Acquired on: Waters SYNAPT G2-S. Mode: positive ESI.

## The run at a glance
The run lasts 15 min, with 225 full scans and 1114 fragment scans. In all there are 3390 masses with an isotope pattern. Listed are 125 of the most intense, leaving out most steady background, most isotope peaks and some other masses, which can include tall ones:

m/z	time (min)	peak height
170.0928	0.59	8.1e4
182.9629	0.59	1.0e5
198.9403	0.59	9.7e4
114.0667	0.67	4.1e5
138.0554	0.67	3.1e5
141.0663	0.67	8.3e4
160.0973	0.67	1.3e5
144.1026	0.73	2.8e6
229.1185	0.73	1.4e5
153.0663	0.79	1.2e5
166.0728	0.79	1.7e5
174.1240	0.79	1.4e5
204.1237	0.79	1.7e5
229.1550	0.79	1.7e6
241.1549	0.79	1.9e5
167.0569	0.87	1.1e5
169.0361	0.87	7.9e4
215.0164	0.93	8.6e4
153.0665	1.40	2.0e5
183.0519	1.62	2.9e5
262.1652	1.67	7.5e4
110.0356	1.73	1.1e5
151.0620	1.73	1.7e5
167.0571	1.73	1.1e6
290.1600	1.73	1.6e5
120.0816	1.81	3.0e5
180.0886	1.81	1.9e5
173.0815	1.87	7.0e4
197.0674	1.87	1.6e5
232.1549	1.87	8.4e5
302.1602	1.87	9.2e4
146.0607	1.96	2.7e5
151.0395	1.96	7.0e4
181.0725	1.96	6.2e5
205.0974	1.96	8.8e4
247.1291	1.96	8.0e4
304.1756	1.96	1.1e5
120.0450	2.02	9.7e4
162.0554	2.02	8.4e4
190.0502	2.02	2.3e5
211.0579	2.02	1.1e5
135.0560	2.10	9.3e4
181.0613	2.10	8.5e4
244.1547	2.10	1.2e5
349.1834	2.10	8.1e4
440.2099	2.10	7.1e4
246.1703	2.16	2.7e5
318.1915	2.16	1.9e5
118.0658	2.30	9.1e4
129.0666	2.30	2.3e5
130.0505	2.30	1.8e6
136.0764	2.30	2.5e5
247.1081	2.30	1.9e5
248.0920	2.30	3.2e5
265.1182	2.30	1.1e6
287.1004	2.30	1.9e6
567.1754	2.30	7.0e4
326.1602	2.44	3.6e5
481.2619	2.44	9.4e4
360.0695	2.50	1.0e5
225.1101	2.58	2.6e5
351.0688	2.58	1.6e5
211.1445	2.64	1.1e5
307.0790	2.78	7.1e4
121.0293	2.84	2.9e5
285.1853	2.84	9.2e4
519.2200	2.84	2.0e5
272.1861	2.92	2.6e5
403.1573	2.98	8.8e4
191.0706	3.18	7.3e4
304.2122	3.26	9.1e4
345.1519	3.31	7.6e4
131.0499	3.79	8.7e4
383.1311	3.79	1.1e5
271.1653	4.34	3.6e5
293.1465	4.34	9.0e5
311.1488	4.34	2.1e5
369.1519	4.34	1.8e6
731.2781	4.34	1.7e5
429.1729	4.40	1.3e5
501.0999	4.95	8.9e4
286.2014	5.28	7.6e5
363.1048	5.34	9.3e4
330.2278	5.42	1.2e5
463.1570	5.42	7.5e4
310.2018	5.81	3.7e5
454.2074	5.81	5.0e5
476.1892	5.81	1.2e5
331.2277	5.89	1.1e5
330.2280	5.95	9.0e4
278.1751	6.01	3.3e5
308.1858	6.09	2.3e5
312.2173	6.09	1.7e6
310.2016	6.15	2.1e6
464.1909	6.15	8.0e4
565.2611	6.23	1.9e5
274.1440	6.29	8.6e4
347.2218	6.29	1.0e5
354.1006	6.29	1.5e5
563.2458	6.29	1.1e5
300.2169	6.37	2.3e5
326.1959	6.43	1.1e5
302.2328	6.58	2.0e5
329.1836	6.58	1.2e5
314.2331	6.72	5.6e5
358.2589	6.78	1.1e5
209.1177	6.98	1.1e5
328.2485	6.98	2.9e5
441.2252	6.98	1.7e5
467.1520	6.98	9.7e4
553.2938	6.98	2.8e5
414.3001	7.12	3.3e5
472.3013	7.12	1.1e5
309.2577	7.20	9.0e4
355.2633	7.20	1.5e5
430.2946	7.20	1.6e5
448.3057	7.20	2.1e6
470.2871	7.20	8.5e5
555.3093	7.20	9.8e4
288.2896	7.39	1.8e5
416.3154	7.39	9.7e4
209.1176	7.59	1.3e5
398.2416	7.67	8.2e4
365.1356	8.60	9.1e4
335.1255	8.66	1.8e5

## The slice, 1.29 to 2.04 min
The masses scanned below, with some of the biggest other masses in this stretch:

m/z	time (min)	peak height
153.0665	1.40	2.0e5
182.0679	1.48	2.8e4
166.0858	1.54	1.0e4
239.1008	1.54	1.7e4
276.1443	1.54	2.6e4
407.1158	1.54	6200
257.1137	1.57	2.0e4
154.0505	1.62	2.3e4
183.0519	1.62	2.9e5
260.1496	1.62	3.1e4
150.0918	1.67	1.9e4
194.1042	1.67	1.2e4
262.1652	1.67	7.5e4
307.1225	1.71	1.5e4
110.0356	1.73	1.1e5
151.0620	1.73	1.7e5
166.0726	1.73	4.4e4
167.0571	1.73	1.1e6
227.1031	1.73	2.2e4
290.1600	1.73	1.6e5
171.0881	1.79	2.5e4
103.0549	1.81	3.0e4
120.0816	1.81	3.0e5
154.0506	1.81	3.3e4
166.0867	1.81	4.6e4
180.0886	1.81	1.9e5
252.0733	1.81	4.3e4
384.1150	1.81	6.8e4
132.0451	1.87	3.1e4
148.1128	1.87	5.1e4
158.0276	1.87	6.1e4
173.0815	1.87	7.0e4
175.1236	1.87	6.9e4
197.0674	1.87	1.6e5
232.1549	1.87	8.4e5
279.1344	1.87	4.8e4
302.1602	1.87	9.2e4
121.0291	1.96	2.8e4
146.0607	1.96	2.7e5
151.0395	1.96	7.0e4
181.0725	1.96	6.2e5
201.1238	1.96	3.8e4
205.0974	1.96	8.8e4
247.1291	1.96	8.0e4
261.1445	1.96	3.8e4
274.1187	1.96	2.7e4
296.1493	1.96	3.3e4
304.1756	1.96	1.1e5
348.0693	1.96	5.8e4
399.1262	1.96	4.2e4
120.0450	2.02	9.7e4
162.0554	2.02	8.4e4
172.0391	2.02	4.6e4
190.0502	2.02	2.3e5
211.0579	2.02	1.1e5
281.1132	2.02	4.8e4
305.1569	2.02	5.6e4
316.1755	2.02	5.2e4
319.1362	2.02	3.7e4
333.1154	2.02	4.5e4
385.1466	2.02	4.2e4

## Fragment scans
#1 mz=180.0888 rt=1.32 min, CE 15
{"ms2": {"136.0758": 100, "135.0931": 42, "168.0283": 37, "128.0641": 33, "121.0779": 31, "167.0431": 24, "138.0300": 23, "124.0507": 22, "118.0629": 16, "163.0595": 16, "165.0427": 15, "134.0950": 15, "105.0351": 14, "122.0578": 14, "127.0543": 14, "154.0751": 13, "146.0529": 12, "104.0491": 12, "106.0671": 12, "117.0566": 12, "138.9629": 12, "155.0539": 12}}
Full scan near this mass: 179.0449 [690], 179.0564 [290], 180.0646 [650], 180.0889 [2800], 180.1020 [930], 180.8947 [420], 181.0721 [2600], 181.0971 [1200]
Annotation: Ion formula probably C7H10N5O+. A better scan would help confirm this. Much of the strong signal is not assigned to this ion. The spectrum may be mixed.

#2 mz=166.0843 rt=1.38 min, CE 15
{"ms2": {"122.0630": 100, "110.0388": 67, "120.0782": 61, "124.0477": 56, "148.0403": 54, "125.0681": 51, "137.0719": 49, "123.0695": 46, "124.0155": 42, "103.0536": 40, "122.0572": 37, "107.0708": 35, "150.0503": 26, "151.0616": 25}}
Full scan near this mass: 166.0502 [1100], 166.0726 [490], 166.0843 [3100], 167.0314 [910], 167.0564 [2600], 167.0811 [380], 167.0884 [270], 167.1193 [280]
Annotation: Ion formula probably C7H13NNaO2+. This ion alone may not settle the call. Much of the strong signal is not assigned to this ion. The spectrum may be mixed.

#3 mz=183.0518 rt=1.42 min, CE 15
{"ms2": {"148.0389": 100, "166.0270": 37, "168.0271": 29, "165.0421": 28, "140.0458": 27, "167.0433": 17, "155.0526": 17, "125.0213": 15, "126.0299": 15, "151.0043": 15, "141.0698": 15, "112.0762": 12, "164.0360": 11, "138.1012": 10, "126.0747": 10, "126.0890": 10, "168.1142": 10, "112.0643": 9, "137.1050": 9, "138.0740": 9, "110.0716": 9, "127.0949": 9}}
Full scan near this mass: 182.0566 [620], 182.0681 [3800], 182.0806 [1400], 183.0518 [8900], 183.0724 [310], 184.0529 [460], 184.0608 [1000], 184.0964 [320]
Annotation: Ion formula probably C6H7N4O3+. Confidence 0.73.
Possible structures for C6H6N4O3 [M+H]+ (probability):
- 9-Methyluric acid, Cn1c(=O)[nH]c2c(=O)[nH]c(=O)[nH]c21: 0.20
- 7-Methyluric acid, Cn1c(=O)[nH]c2[nH]c(=O)[nH]c(=O)c21: 0.09
- none of these: 0.71
Assigned peaks:
- 126.0299 = C4H4N3O2+ (C2H3NO lost)
- 140.0458 = C5H6N3O2+ (HNCO lost)
- 165.0421 = C6H5N4O2+ (H2O lost)

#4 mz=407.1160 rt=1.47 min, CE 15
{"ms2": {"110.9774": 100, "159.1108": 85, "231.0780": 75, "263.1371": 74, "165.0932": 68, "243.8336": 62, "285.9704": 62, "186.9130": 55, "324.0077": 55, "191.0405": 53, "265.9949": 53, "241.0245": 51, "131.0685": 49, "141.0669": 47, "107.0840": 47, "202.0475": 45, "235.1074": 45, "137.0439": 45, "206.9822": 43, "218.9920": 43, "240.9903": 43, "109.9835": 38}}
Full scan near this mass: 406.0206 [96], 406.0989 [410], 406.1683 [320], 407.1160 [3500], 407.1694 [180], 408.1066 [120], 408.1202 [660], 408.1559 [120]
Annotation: Ion formula probably C14H24NaO12+. A better scan would help confirm this. Much of the strong signal is not assigned to this ion.

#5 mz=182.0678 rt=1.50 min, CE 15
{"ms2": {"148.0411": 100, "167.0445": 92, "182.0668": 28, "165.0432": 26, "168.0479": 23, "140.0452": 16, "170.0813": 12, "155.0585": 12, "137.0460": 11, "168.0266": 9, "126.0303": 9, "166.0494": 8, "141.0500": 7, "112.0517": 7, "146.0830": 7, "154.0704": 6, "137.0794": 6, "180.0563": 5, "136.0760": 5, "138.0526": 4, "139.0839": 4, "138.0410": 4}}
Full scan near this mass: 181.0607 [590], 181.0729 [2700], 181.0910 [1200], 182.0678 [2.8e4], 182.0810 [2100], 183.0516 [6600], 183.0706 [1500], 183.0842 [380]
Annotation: Ion formula probably C6H8N5O2+. A better scan would help confirm this.

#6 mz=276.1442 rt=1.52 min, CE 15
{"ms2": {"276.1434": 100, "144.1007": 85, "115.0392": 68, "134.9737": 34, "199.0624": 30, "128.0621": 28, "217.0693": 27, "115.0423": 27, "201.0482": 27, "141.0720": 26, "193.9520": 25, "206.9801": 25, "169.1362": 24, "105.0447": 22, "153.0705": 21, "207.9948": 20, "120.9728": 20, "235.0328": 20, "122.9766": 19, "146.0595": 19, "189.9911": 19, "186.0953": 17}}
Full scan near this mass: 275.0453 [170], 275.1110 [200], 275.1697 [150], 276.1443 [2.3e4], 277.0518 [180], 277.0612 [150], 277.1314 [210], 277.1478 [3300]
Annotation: Neutral losses: C5H8O4 to 144.1007. Fragments with one fitting formula: 115.0392 C5H7O3+.

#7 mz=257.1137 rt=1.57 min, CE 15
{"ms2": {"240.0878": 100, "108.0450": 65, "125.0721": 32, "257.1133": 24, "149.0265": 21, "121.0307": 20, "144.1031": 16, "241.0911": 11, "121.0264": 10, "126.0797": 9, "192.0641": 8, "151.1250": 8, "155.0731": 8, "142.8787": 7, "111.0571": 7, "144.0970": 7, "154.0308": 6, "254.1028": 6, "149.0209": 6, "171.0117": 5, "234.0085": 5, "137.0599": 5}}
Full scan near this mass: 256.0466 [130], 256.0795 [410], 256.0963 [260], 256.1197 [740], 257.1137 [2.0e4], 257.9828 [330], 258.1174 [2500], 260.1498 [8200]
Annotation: Ion formula probably C11H17N2O5+. Confidence 0.67.
Possible structures for C11H16N2O5 [M+H]+ (probability):
- 1-(beta-Ribofuranosyl)-1,4-dihydronicotinamide, NC(=O)C1=CN(C2OC(CO)C(O)C2O)C=CC1: 0.38
- NC(=O)C1=CN(C2OC(CO)C(O)C2O)CC=C1: 0.11
- NC(=O)C1=CC=CN(C2OC(CO)C(O)C2O)C1: 0.05
- none of these: 0.46
Assigned peaks:
- 108.0450 = C6H6NO+
- 125.0721 = C6H9N2O+
- 137.0599 = C8H9O2+
- 144.1031 = C7H14NO2+
- 149.0209 = C3H5N2O5+
- 192.0641 = C10H10NO3+
- 240.0878 = C11H14NO5+ (NH3 lost)
- 257.1133 = C11H17N2O5+ precursor

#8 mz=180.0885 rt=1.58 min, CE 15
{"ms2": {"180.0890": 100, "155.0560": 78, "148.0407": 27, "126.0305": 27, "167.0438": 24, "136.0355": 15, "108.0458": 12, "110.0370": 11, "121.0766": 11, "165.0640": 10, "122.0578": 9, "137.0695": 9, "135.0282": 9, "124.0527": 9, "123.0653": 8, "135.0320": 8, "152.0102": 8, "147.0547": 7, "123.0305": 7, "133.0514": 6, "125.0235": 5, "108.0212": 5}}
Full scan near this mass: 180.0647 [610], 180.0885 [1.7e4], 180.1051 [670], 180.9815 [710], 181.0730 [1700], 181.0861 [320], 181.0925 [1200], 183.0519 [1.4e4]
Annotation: Ion formula probably C7H10N5O+. A better scan would help confirm this. Much of the strong signal is not assigned to this ion.

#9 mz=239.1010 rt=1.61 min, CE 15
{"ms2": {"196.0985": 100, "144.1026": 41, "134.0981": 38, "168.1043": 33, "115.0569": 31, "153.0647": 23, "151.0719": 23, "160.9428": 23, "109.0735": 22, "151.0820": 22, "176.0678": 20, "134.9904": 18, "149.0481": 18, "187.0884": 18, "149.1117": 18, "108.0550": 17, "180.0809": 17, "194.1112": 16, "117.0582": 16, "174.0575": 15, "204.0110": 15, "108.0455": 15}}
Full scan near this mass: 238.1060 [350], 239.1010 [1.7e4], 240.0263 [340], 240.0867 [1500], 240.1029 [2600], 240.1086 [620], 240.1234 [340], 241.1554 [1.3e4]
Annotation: Not annotated.

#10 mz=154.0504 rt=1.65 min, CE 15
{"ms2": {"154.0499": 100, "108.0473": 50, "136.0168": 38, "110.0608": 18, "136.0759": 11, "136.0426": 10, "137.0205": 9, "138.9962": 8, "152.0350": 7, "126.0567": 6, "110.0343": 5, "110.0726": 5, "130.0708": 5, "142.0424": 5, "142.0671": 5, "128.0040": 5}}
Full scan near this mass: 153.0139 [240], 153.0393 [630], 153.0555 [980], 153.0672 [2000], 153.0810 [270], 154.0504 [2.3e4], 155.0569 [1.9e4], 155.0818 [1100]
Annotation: Ion formula C7H8NO3+; adduct and structure open.

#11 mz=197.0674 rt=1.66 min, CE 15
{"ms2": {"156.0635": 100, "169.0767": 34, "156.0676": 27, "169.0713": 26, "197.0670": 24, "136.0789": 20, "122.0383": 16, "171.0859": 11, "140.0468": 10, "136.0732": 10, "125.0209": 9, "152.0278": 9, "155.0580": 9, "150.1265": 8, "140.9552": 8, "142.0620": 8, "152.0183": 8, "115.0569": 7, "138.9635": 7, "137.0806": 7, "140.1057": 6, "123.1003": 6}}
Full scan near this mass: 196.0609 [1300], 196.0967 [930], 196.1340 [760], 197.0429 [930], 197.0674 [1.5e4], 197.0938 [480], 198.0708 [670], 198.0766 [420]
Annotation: Ion formula C7H9N4O3+; adduct and structure open. A better scan would help confirm this. Confidence 0.95.
Possible structures for C7H8N4O3 [M+H]+ (probability):
- 1,9-dimethyluric acid, Cn1c(=O)[nH]c2c([nH]c(=O)n2C)c1=O: 0.28
- 1,3-dimethyluric acid, Cn1c(=O)c2[nH]c(=O)[nH]c2n(C)c1=O: 0.27
- 1,7-dimethyluric acid, Cn1c(=O)[nH]c2[nH]c(=O)n(C)c2c1=O: 0.11
- none of these: 0.34
Assigned peaks:
- 142.0620 = C5H8N3O2+ (C2HNO lost)
- 169.0713 = C6H9N4O2+ (CO lost)
- 197.0670 = C7H9N4O3+ precursor

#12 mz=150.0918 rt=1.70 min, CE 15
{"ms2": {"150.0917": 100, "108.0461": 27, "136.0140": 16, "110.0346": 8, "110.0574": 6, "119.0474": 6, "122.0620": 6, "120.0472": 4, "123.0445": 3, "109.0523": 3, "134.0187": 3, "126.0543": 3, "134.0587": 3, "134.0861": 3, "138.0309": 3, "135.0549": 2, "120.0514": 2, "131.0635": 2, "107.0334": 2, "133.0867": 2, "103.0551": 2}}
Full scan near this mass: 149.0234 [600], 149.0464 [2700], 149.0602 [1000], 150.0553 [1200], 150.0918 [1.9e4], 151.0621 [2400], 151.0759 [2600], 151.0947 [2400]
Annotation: Ion formula C9H12NO+; adduct and structure open. A better scan would help confirm this.

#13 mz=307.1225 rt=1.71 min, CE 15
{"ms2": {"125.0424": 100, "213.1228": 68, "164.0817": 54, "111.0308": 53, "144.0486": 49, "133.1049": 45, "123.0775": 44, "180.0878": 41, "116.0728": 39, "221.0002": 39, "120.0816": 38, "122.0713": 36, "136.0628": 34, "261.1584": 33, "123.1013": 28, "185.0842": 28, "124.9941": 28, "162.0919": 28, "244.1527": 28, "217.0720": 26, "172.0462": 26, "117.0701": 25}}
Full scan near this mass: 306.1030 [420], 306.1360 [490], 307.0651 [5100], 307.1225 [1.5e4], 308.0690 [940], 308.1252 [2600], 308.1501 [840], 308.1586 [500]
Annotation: Fragments with one fitting formula: 120.0816 C8H10N+, 117.0701 C9H9+. Possible markers: 120.0816 (phenylalanine immonium).

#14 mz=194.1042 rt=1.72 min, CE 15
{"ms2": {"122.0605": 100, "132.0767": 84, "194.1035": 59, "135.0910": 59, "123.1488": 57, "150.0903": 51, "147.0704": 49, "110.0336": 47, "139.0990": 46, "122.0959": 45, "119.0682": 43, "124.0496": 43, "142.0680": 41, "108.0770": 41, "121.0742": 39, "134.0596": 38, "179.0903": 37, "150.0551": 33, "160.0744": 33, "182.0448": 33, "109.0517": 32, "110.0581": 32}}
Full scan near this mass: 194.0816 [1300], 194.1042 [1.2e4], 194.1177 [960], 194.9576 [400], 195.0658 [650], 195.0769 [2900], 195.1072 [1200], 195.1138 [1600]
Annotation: Ion formula C8H12N5O+; adduct and structure open. A better scan would help confirm this.

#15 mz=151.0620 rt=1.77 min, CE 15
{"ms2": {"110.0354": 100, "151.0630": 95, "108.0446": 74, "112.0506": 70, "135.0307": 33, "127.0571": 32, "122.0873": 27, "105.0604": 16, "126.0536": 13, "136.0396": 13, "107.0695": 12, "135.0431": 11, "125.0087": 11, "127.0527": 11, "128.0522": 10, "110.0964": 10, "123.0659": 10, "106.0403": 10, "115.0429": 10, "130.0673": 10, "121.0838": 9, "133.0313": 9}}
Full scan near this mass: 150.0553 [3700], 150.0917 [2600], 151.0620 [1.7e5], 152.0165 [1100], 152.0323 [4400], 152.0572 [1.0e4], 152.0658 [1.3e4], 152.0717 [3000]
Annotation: Ion formula probably C6H7N4O+. Confidence 0.60.
Assigned peaks:
- 106.0403 = C5H4N3+ (CH3NO lost)
- 110.0354 = C4H4N3O+ (C2H3N lost)
- 112.0506 = C4H6N3O+ (C2HN lost)
- 123.0659 = C5H7N4+ (CO lost)
- 135.0307 = C5H3N4O+ (CH4 lost)
- 151.0630 = C6H7N4O+ precursor

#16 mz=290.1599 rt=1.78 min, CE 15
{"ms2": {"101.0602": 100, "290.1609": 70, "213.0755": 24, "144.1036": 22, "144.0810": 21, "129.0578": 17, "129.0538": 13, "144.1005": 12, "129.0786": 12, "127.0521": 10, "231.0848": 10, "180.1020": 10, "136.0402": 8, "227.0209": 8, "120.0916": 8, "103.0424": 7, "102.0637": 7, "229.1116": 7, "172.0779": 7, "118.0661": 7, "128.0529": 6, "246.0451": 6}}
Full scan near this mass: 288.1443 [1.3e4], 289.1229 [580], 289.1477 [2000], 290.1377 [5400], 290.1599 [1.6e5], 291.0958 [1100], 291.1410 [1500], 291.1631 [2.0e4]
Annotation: Ion formula probably C13H24NO6+. A better scan would help confirm this. Confidence 0.80.
Assigned peaks:
- 101.0602 = C5H9O2+
- 118.0661 = C8H8N+
- 129.0538 = C6H9O3+
- 136.0402 = C7H6NO2+
- 144.0810 = C10H10N+
- 180.1020 = C10H14NO2+
- 213.0755 = C10H13O5+
- 231.0848 = C10H15O6+ (C3H9N lost)
- 290.1609 = C13H24NO6+ precursor

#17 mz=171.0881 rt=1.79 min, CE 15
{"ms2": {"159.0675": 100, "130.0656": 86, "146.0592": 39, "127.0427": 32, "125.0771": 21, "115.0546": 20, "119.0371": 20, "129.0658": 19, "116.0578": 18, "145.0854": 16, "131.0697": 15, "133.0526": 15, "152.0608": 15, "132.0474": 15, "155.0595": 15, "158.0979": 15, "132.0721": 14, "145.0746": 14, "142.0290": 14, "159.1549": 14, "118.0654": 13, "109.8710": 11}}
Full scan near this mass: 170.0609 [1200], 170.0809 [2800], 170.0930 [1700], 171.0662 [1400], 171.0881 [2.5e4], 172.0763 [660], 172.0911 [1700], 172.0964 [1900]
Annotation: Ion formula probably C6H11N4O2+. A better scan would help confirm this. Much of the strong signal is not assigned to this ion.

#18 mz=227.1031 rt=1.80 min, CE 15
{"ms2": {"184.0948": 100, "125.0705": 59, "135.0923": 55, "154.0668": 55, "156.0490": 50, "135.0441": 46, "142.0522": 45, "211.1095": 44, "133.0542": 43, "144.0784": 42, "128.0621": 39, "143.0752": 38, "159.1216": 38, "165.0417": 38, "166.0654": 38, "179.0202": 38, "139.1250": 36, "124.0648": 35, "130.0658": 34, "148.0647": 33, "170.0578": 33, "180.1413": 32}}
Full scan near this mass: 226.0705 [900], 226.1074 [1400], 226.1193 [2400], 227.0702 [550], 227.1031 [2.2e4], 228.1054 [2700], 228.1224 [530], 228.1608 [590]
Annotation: Ion formula probably C10H15N2O4+. This ion alone may not settle the call. Much of the strong signal is not assigned to this ion.

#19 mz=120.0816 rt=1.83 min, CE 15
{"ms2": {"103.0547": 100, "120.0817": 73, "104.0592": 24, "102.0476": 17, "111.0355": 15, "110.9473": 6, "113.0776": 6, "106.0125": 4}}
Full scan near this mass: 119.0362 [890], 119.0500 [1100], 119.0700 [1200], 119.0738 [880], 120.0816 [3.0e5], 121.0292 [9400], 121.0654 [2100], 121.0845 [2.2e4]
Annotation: Ion formula probably C8H10N+. Possibly formed in the source. Confidence 0.69.
Assigned peaks:
- 103.0547 = C8H7+ (NH3 lost)
- 120.0817 = C8H10N+ precursor

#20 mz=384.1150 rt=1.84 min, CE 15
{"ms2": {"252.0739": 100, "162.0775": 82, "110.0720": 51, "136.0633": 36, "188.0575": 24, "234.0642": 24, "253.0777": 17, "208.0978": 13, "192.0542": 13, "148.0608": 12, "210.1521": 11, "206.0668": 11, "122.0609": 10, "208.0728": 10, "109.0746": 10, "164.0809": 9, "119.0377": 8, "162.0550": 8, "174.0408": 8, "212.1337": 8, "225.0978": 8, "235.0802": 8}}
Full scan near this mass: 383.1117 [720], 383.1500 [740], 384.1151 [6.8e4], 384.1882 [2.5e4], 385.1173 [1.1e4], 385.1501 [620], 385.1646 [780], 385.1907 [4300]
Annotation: [M+H]+ of C14H17N5O8; best candidate, uncertain: S-N6-succinyladenosine, O=C(O)CC(Nc1ncnc2c1ncn2C1OC(CO)C(O)C1O)C(=O)O. Confidence 0.58. Likely class: Purine nucleosides.
Possible structures for C14H17N5O8 [M+H]+ (probability):
- S-N6-succinyladenosine, O=C(O)CC(Nc1ncnc2c1ncn2C1OC(CO)C(O)C1O)C(=O)O: 0.58
- none of these: 0.42
Assigned peaks:
- 110.0720 = C5H8N3+
- 122.0609 = C7H8NO+
- 162.0550 = C9H8NO2+
- 188.0575 = C8H6N5O+
- 208.0728 = C9H10N3O3+
- 208.0978 = C11H14NO3+
- 252.0739 = C9H10N5O4+

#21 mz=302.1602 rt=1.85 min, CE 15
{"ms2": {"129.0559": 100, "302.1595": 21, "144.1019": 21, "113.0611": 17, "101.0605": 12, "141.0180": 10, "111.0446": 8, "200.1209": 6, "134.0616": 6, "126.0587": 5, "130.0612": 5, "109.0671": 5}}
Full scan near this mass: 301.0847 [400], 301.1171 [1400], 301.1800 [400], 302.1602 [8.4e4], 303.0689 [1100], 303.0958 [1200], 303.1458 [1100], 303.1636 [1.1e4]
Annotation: Ion formula probably C14H24NO6+. A better scan would help confirm this. Confidence 0.79.
Assigned peaks:
- 101.0605 = C5H9O2+
- 111.0446 = C6H7O2+
- 113.0611 = C6H9O2+
- 129.0559 = C6H9O3+
- 141.0180 = C6H5O4+
- 144.1019 = C7H14NO2+
- 302.1595 = C14H24NO6+ precursor

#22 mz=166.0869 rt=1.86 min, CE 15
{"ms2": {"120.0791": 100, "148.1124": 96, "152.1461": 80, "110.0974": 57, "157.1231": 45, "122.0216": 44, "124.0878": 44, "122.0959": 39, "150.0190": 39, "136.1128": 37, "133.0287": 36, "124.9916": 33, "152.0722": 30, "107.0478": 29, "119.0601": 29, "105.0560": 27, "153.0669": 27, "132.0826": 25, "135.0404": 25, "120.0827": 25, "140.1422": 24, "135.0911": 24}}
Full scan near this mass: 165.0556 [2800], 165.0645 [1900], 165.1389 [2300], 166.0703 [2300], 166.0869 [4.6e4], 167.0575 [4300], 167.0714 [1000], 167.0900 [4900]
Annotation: Ion formula probably C9H12NO2+. Much of the strong signal is not assigned to this ion.

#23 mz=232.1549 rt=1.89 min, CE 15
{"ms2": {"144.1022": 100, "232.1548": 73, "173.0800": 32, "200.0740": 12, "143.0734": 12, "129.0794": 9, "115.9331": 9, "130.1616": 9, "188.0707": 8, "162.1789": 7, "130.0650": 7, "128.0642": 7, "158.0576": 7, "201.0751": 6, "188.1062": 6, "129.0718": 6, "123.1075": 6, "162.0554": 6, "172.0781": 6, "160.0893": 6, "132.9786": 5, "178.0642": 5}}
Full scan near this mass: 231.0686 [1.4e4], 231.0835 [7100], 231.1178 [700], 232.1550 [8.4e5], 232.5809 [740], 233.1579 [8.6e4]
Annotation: Ion formula probably C11H22NO4+. A better scan would help confirm this. Confidence 0.85.
Assigned peaks:
- 130.0650 = C9H8N+
- 144.1022 = C7H14NO2+ (C4H8O2 lost)
- 173.0800 = C8H13O4+ (C3H9N lost)
- 232.1548 = C11H22NO4+ precursor

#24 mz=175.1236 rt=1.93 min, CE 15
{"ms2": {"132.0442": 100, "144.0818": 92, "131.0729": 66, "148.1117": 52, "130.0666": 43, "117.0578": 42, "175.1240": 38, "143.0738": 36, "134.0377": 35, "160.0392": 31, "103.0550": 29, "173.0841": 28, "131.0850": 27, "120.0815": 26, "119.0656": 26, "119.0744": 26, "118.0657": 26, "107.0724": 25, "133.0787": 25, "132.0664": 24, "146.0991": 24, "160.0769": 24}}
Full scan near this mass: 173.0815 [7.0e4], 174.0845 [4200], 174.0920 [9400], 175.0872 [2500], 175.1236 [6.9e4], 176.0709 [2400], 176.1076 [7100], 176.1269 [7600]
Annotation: Ion formula C11H15N2+; adduct and structure open. A better scan would help confirm this.

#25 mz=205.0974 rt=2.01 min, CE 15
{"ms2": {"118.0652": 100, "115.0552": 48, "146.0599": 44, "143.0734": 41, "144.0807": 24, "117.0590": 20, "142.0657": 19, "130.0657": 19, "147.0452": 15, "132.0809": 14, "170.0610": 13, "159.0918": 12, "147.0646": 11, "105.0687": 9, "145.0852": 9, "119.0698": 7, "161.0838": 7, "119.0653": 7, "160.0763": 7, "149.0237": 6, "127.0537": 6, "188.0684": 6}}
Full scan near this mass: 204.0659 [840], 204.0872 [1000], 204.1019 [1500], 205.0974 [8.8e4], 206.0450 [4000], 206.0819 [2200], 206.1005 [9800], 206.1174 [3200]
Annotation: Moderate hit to Tryptophan, NC(Cc1c[nH]c2ccccc12)C(=O)O; C11H12N2O2 as [M+H]+. The formula is firmer than the structure. Compound class: Organoheterocyclic compounds / Indoles and derivatives.
Assigned peaks:
- 115.0552 = C9H7+ (C2H6N2O2 lost)
- 118.0652 = C8H8N+ (C3H5NO2 lost)
- 127.0537 = C10H7+ (CH6N2O2 lost)
- 130.0657 = C9H8N+ (C2H5NO2 lost)
- 132.0809 = C9H10N+ (C2H3NO2 lost)
- 142.0657 = C10H8N+ (CH5NO2 lost)
- 144.0807 = C10H10N+ (CH3NO2 lost)
- 146.0599 = C9H8NO+ (C2H5NO lost)
- 159.0918 = C10H11N2+ (CH2O2 lost)
- 170.0610 = C11H8NO+ (H2O + NH3 lost)

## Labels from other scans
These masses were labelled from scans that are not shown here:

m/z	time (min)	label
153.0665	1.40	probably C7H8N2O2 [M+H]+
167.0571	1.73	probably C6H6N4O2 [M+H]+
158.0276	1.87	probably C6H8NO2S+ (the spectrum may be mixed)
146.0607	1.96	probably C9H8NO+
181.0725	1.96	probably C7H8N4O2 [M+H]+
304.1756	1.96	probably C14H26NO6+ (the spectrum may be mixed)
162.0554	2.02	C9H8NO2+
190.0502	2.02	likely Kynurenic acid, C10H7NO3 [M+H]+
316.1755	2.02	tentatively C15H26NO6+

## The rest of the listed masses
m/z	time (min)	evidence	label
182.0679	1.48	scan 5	tentatively C6H8N5O2+
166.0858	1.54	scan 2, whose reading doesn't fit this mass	no label
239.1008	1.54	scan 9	no label
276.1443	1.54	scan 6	no label
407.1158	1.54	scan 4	tentatively C14H24NaO12+ (the spectrum may be mixed)
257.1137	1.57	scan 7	tentatively C11H17N2O5+
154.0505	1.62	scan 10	probably C7H8NO3+
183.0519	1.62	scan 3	tentatively C6H7N4O3+
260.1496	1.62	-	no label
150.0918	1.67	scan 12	probably C9H12NO+
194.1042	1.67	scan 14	probably C8H12N5O+
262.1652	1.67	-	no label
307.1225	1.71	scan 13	no label
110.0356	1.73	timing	probably an in-source fragment of the molecule that gives 151.0620 (tentatively C6H7N4O+)
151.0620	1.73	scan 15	tentatively C6H7N4O+
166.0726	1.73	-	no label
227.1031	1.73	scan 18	tentatively C10H15N2O4+ (the spectrum may be mixed)
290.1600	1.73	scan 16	tentatively C13H24NO6+
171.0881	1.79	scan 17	tentatively C6H11N4O2+ (the spectrum may be mixed)
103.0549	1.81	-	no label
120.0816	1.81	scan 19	tentatively C8H10N+
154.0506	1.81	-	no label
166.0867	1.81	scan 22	tentatively C9H12NO2+ (the spectrum may be mixed)
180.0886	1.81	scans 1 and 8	tentatively C7H10N5O+ (the spectrum may be mixed)
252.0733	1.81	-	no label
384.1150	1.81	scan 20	tentatively S-N6-succinyladenosine, C14H17N5O8 [M+H]+
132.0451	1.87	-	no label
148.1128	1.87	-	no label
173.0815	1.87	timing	probably an in-source fragment of the molecule that gives 232.1549 (tentatively C11H22NO4+)
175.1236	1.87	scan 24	probably C11H15N2+
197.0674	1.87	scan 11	probably C7H9N4O3+
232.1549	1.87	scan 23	tentatively C11H22NO4+
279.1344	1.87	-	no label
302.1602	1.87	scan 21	tentatively C14H24NO6+
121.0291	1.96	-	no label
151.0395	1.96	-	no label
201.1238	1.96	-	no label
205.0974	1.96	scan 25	tentatively Tryptophan or an isomer, C11H12N2O2 [M+H]+
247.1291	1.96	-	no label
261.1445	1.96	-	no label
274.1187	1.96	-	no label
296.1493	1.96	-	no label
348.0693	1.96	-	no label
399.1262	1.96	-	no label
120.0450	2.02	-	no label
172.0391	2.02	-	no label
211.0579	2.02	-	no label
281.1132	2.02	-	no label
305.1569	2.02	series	probably an ethoxylated polymer, one of a series with steps of C2H4O
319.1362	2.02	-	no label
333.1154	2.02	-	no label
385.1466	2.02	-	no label